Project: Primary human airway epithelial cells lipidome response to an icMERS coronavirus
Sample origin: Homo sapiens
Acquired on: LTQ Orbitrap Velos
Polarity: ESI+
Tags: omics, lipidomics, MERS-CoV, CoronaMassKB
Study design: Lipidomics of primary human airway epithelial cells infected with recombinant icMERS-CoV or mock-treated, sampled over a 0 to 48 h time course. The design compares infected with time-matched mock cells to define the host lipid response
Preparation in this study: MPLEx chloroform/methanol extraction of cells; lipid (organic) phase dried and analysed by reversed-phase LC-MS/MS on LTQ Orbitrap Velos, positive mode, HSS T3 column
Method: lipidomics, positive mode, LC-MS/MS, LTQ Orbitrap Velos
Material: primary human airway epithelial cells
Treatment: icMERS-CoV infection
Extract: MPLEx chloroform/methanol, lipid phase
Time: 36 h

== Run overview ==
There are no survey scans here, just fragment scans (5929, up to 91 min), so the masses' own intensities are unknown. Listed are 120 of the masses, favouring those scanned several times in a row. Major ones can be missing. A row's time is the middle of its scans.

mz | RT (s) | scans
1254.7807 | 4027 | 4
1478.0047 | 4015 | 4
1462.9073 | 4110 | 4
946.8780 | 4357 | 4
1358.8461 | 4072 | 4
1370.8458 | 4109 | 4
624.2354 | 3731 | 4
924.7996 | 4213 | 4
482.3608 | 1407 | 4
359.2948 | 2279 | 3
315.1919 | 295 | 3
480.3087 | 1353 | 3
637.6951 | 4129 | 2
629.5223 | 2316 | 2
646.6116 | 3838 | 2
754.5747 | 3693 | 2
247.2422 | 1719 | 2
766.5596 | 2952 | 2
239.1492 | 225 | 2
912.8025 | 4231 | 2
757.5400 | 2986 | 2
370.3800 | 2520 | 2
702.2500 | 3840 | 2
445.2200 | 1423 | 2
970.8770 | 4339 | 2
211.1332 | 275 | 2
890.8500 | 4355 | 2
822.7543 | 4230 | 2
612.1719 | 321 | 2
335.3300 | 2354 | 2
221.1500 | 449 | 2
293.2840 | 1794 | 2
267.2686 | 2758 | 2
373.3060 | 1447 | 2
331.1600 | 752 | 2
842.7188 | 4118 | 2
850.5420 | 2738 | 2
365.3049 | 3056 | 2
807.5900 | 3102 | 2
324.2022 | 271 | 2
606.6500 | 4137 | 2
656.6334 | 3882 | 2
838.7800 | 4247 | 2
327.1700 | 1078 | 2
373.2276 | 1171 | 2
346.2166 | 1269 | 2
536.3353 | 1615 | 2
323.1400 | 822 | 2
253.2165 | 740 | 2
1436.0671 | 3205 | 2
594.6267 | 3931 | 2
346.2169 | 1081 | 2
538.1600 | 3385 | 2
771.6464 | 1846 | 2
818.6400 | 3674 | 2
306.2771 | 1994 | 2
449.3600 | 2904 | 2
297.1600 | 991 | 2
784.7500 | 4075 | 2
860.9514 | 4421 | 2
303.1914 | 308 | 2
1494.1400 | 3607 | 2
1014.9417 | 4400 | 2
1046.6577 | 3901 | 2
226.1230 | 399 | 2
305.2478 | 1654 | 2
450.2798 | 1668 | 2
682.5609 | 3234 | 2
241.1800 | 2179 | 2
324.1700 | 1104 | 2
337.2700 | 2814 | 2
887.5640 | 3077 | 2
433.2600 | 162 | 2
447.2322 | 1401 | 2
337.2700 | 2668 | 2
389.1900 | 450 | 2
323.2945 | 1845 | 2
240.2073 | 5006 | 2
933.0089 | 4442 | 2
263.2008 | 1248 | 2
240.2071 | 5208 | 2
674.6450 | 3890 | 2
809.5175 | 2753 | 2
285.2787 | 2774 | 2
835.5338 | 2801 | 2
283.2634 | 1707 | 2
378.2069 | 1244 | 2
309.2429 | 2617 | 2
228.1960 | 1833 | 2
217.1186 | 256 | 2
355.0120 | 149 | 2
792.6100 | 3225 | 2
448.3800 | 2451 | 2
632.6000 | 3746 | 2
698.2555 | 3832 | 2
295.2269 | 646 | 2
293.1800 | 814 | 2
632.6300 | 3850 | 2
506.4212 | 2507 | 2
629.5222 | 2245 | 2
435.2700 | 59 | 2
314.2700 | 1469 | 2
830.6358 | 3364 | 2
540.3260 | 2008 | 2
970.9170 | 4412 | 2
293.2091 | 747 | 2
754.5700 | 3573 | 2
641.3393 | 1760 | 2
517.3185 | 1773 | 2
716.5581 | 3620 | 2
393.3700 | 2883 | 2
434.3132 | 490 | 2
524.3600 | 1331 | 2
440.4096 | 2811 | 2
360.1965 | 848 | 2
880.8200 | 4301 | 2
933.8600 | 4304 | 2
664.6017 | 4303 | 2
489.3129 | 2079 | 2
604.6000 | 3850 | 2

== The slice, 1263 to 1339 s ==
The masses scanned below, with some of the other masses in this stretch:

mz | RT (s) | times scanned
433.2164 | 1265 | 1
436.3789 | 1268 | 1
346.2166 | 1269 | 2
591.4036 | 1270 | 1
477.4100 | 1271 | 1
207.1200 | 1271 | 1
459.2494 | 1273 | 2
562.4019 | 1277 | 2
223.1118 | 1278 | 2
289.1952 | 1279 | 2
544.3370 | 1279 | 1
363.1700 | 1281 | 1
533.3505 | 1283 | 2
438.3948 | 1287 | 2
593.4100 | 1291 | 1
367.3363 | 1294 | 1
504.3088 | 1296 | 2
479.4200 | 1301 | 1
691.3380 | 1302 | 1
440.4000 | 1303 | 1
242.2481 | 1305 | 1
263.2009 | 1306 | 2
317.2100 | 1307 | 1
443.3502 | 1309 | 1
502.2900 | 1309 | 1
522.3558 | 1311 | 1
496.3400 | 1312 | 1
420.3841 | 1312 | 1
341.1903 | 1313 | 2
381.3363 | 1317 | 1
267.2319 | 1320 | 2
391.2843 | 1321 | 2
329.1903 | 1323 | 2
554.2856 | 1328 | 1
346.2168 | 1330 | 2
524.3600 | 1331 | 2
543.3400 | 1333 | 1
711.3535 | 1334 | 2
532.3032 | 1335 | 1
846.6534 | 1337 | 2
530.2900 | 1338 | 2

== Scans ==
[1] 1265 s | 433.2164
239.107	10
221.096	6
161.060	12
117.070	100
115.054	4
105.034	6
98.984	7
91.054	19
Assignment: Low-mass fragments fit 117.070 C9H9+, 91.054 C7H7+. Possible markers: 91.054 (benzyl or tropylium). Candidate ion formulas, none certain: C19H33N2O9+ 0.15.

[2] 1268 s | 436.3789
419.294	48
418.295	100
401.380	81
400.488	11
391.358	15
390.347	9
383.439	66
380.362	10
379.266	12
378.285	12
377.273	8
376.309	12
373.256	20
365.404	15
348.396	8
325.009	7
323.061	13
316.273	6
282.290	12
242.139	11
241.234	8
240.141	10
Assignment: Tentative composition C27H50NO3+. A better scan would help confirm this. Much of the strong signal is not assigned to this ion.

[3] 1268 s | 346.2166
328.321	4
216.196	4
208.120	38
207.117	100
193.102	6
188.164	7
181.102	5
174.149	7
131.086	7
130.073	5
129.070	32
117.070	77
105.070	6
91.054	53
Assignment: Tentative composition C24H28NO+.
Peak assignments: 207.117 = C16H15+ (loss of C8H13NO) | 193.102 = C15H13+ (loss of C9H15NO) | 181.102 = C14H13+ (loss of C10H15NO) | 131.086 = C10H11+ | 129.070 = C10H9+ | 117.070 = C9H9+ | 105.070 = C8H9+ | 91.054 = C7H7+

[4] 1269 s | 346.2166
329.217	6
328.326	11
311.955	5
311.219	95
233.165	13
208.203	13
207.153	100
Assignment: Candidate ion formulas, none certain: C16H32N3O3S+ 0.14.

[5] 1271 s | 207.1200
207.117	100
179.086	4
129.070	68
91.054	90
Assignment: Candidate ion formulas, none certain: C13H19S+ 0.73. If C13H19S+: assigned product ions: 129.070 C10H9+, 91.054 C7H7+.

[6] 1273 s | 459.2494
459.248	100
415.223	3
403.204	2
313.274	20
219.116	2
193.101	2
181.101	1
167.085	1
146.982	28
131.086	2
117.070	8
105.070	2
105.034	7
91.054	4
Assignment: Tentative composition C21H41NaO7P+. A better scan would help confirm this.
Peak assignments: 459.248 = precursor | 313.274 = C19H37O3+ (loss of C2H4NaO4P) | 219.116 = C17H15+ | 193.101 = C15H13+ | 181.101 = C14H13+ | 167.085 = C13H11+ | 146.982 = C2H5NaO4P+ | 131.086 = C10H11+ | 117.070 = C9H9+ | 105.070 = C8H9+ | 105.034 = C7H5O+ | 91.054 = C7H7+
Possible structures for C21H41O7P [M+Na]+ (probability): C=COP(=O)(O)OCC(O)COC(=O)CCCCCCCCCCCCCCC: 0.14 | CCCCCCCCCCCCCCCC(=O)OCC(O)COP1(=O)OCCO1 (in silico): 0.05 | something else: 0.81

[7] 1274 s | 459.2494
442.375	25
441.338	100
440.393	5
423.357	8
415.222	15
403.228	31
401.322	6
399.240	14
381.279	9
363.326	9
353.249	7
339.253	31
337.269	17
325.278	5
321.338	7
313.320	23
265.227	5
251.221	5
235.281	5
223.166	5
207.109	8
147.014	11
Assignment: Tentative composition C21H41NaO7P+. A better scan would help confirm this.

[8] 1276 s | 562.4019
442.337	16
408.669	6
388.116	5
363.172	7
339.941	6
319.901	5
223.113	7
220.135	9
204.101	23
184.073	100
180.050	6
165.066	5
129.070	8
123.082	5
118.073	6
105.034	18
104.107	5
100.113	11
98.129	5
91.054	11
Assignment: Low-mass fragments fit 129.070 C10H9+, 104.107 C5H14NO+, 100.113 C6H14N+, 91.054 C7H7+.

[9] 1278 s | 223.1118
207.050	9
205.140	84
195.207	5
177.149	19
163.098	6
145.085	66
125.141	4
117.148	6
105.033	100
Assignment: Ion formula C16H15O+; adduct and structure open. A better scan would help confirm this. Much of the strong signal is not assigned to this ion.

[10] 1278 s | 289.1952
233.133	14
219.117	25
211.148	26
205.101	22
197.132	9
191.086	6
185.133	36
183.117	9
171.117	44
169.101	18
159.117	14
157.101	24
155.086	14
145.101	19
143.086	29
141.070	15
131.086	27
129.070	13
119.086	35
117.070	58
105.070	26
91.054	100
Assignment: Neutral losses: C4H8 to 233.133, C6H6 to 211.148. Candidate ion formulas, none certain: C22H25+ 0.84. If C22H25+: fragment formulas: 233.133 C18H17+, 219.117 C17H15+, 211.148 C16H19+, 205.101 C16H13+, 197.132 C15H17+, 191.086 C15H11+, 185.133 C14H17+, 183.117 C14H15+, 171.117 C13H15+, 169.101 C13H13+, 159.117 C12H15+, 157.101 C12H13+, 155.086 C12H11+, 145.101 C11H13+, 143.086 C11H11+, 141.070 C11H9+, 131.086 C10H11+, 129.070 C10H9+, 119.086 C9H11+, 117.070 C9H9+, 105.070 C8H9+, 91.054 C7H7+.

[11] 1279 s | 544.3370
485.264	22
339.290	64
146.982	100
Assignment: Ion C26H52NNaO7P+, likely [M+Na]+ of C26H52NO7P; structure open. Class: Glycerophospholipids.
Peak assignments: 485.264 = C23H43NaO7P+ (loss of C3H9N) | 339.290 = C21H39O3+ | 146.982 = C2H5NaO4P+

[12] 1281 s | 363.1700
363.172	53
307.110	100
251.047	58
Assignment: Ion C20H28O4P+, likely [M+H]+ of C20H27O4P; structure open.
Peak assignments: 363.172 = precursor | 307.110 = C16H20O4P+ (loss of C4H8) | 251.047 = C12H12O4P+ (loss of C8H16)
Possible structures for C20H27O4P [M+H]+ (probability): bis(4-tert-butylphenyl) hydrogen phosphate, CC(C)(C)c1ccc(OP(=O)(O)Oc2ccc(C(C)(C)C)cc2)cc1: 0.28 | bis(2-tert-butylphenyl) hydrogen phosphate, CC(C)(C)c1ccccc1OP(=O)(O)Oc1ccccc1C(C)(C)C: 0.08 | something else: 0.64

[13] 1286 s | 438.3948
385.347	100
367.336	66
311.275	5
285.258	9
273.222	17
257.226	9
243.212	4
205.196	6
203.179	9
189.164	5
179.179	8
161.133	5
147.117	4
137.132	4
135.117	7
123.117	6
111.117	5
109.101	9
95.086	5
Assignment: Ion C27H52NO3+, likely [M+NH4]+ of C27H48O3; structure open. Class: Steroids and steroid derivatives.
Peak assignments: 385.347 = C27H45O+ (loss of 2 H2O + NH3) | 367.336 = C27H43+ | 205.196 = C15H25+ | 203.179 = C15H23+ | 189.164 = C14H21+ | 179.179 = C13H23+ | 161.133 = C12H17+ | 147.117 = C11H15+ | 137.132 = C10H17+ | 135.117 = C10H15+ | 123.117 = C9H15+ | 111.117 = C8H15+ | 109.101 = C8H13+ | 95.086 = C7H11+
Possible structures for C27H48O3 [M+NH4]+ (probability): Cholestane-3,5,6-triol, CC(C)CCCC(C)C1CCC2C3CC(O)C4(O)CC(O)CCC4(C)C3CCC12C: 0.07 | 5beta-Cholestane-3beta,7alpha,25-triol, CC(CCCC(C)(C)O)C1CCC2C3C(O)CC4CC(O)CCC4(C)C3CCC12C: 0.04 | 5beta-cholestane-3alpha,7alpha,12alpha-triol, CC(C)CCCC(C)C1CCC2C3C(O)CC4CC(O)CCC4(C)C3CC(O)C12C: 0.04 | something else: 0.85

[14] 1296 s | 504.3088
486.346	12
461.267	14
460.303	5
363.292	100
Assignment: Tentative composition C25H47NO7P+.
Peak assignments: 461.267 = C23H42O7P+ (loss of C2H5N) | 363.292 = C23H39O3+ (loss of C2H8NO4P)

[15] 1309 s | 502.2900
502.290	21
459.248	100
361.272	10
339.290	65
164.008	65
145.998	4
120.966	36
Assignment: Level 3: C23H46NO7P | [M+Na]+ | LPE 18:1 or isomer. Class: lysophosphatidylethanolamine.
Peak assignments: 502.290 = precursor | 459.248 = C21H41NaO7P+ (loss of C2H5N) | 361.272 = C21H38NaO3+ (loss of C2H8NO4P) | 339.290 = C21H39O3+ (loss of C2H7NNaO4P) | 164.008 = C2H8NNaO4P+ | 145.998 = C2H6NNaO3P+

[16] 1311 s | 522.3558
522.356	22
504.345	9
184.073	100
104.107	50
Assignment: Lipid: LPC 18:1 (C26H52NO7P, [M+H]+).
Peak assignments: 522.356 = precursor | 504.345 = C26H51NO6P+ (loss of H2O) | 184.073 = C5H15NO4P+ | 104.107 = C5H14NO+

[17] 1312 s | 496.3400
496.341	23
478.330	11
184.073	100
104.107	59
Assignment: LPC 16:0, C24H50NO7P, [M+H]+; lysophosphatidylcholine by its class-specific fragments.
Peak assignments: 496.341 = precursor | 478.330 = C24H49NO6P+ (loss of H2O) | 184.073 = C5H15NO4P+ | 104.107 = C5H14NO+

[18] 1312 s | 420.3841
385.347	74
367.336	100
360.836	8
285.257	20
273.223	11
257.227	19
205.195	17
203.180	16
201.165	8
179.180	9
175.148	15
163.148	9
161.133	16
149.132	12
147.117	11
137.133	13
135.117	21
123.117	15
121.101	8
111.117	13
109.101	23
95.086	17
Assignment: Ion C27H50NO2+, likely [M+NH4]+ of C27H46O2; structure open.
Peak assignments: 385.347 = C27H45O+ (loss of H2O + NH3) | 367.336 = C27H43+ (loss of 2 H2O + NH3) | 205.195 = C15H25+ | 203.180 = C15H23+ | 201.165 = C15H21+ | 179.180 = C13H23+ | 175.148 = C13H19+ | 163.148 = C12H19+ | 161.133 = C12H17+ | 149.132 = C11H17+ | 147.117 = C11H15+ | 137.133 = C10H17+ | 135.117 = C10H15+ | 123.117 = C9H15+ | 121.101 = C9H13+ | 111.117 = C8H15+ | 109.101 = C8H13+ | 95.086 = C7H11+
Possible structures for C27H46O2 [M+NH4]+ (probability): 25-Hydroxycholesterol, CC(CCCC(C)(C)O)C1CCC2C3CC=C4CC(O)CCC4(C)C3CCC12C: 0.28 | cholest-5-ene-3beta,24-diol, CC(C)C(O)CCC(C)C1CCC2C3CC=C4CC(O)CCC4(C)C3CCC12C: 0.15 | 20S-Hydroxycholesterol, CC(C)CCCC(C)(O)C1CCC2C3CC=C4CC(O)CCC4(C)C3CCC21C: 0.03 | something else: 0.54

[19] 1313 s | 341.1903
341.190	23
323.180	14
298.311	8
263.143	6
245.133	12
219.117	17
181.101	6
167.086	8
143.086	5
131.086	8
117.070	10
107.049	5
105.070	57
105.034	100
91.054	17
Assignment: Tentative composition C25H25O+.
Peak assignments: 341.190 = precursor | 323.180 = C25H23+ (loss of H2O) | 263.143 = C19H19O+ (loss of C6H6) | 245.133 = C19H17+ (loss of C6H8O) | 219.117 = C17H15+ (loss of C8H10O) | 181.101 = C14H13+ (loss of C11H12O) | 167.086 = C13H11+ (loss of C12H14O) | 143.086 = C11H11+ (loss of C14H14O) | 131.086 = C10H11+ | 117.070 = C9H9+ | 107.049 = C7H7O+ | 105.070 = C8H9+ | 105.034 = C7H5O+ | 91.054 = C7H7+

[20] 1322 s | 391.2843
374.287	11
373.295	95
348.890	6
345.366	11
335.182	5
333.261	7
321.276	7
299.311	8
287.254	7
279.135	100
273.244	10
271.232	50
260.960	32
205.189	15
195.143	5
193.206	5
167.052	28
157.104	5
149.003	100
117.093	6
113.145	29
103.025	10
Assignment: Tentative composition C24H39O4+. A better scan would help confirm this. Much of the strong signal is not assigned to this ion.

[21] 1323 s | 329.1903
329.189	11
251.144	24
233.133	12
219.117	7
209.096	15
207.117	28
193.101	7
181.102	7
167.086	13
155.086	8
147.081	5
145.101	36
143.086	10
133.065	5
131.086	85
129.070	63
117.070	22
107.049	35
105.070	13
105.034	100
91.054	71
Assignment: Ion formula C24H25O+; adduct and structure open.
Peak assignments: 329.189 = precursor | 251.144 = C18H19O+ (loss of C6H6) | 233.133 = C18H17+ (loss of C6H8O) | 219.117 = C17H15+ (loss of C7H10O) | 209.096 = C15H13O+ (loss of C9H12) | 207.117 = C16H15+ (loss of C8H10O) | 193.101 = C15H13+ (loss of C9H12O) | 181.102 = C14H13+ (loss of C10H12O) | 167.086 = C13H11+ (loss of C11H14O) | 155.086 = C12H11+ (loss of C12H14O) | 147.081 = C10H11O+ (loss of C14H14) | 145.101 = C11H13+ (loss of C13H12O) | 143.086 = C11H11+ (loss of C13H14O) | 133.065 = C9H9O+ (loss of C15H16) | 131.086 = C10H11+ (loss of C14H14O) | 129.070 = C10H9+ | 117.070 = C9H9+ | 107.049 = C7H7O+ | 105.070 = C8H9+ | 105.034 = C7H5O+ | 91.054 = C7H7+

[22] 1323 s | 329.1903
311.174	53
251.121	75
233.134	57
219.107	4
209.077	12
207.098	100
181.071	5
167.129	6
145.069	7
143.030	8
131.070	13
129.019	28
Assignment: Ion formula C24H25O+; adduct and structure open. A better scan would help confirm this. Much of the strong signal is not assigned to this ion.

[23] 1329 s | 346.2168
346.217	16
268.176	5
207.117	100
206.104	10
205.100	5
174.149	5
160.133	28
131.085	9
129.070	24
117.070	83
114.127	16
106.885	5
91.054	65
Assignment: Candidate ion formulas, none certain: C24H28NO+ 0.89. Top candidate: [M+H]+ of C24H27NO. If C24H28NO+: fragment formulas: 207.117 C16H15+, 205.100 C16H13+, 131.085 C10H11+, 129.070 C10H9+, 117.070 C9H9+, 114.127 C7H16N+, 91.054 C7H7+.

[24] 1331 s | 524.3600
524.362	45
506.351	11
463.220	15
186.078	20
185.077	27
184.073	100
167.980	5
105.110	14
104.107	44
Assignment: Neutral losses: H2O to 506.351. Low-mass fragments fit 104.107 C5H14NO+. Possible markers: 104.107 (choline).

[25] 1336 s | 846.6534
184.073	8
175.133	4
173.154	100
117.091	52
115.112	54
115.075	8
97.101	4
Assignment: Ion C43H92NO14+, likely [M+NH4]+ of C43H88O14; structure open. Class: Organooxygen compounds.
Peak assignments: 175.133 = C9H19O3+ | 173.154 = C10H21O2+ | 117.091 = C6H13O2+ | 115.112 = C7H15O+ | 115.075 = C6H11O2+ | 97.101 = C7H13+
Possible structures for C43H88O14 [M+NH4]+ (probability): CCCCOCC(C)OCC(C)OCC(C)OCC(C)OCC(C)OCC(C)OCC(C)OCC(C)OCC(C)OCC(C)OCC(C)OCC(C)OCC(C)O (in silico): 0.17 | CCCCOC(C)COC(C)COC(C)COC(C)COC(C)COC(C)COC(C)COC(C)COC(C)COC(C)COC(C)COC(C)COC(C)CO: 0.09 | something else: 0.74

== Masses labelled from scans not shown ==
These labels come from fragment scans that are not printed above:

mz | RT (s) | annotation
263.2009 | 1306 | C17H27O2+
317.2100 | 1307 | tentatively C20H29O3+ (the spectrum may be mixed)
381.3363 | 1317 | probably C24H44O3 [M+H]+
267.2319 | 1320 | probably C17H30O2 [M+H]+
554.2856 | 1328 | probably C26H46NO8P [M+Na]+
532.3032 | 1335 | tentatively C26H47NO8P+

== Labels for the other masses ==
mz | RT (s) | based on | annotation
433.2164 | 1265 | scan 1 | unknown
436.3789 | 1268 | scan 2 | tentatively C27H50NO3+ (the spectrum may be mixed)
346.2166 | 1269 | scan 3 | tentatively C24H28NO+
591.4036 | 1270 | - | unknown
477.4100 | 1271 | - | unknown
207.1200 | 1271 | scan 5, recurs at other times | unknown (perhaps background, or a peak's tail)
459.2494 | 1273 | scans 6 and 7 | tentatively C21H41NaO7P+
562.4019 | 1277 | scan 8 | unknown
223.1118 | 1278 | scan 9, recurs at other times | probably C16H15O+ (the spectrum may be mixed) (perhaps background, or a peak's tail)
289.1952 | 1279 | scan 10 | unknown
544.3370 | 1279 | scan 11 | probably C26H52NO7P [M+Na]+
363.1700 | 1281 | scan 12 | probably C20H27O4P [M+H]+
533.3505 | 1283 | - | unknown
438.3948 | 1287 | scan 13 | probably C27H48O3 [M+NH4]+
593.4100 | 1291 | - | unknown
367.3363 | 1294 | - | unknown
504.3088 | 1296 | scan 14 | tentatively C25H47NO7P+
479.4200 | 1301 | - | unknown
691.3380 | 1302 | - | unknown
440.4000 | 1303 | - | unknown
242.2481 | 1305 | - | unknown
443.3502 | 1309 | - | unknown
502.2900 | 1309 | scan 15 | tentatively LPE 18:1 or an isomer, C23H46NO7P [M+Na]+
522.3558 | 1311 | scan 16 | LPC 18:1, C26H52NO7P [M+H]+
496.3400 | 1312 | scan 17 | LPC 16:0, C24H50NO7P [M+H]+
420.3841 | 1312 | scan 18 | probably C27H46O2 [M+NH4]+
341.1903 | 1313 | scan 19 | tentatively C25H25O+
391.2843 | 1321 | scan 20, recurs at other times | tentatively C24H39O4+ (the spectrum may be mixed) (perhaps background, or a peak's tail)
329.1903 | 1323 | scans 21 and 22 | C24H25O+
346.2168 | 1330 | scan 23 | unknown
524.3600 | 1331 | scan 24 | unknown
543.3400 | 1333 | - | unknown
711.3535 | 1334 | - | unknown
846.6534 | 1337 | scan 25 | probably C43H88O14 [M+NH4]+
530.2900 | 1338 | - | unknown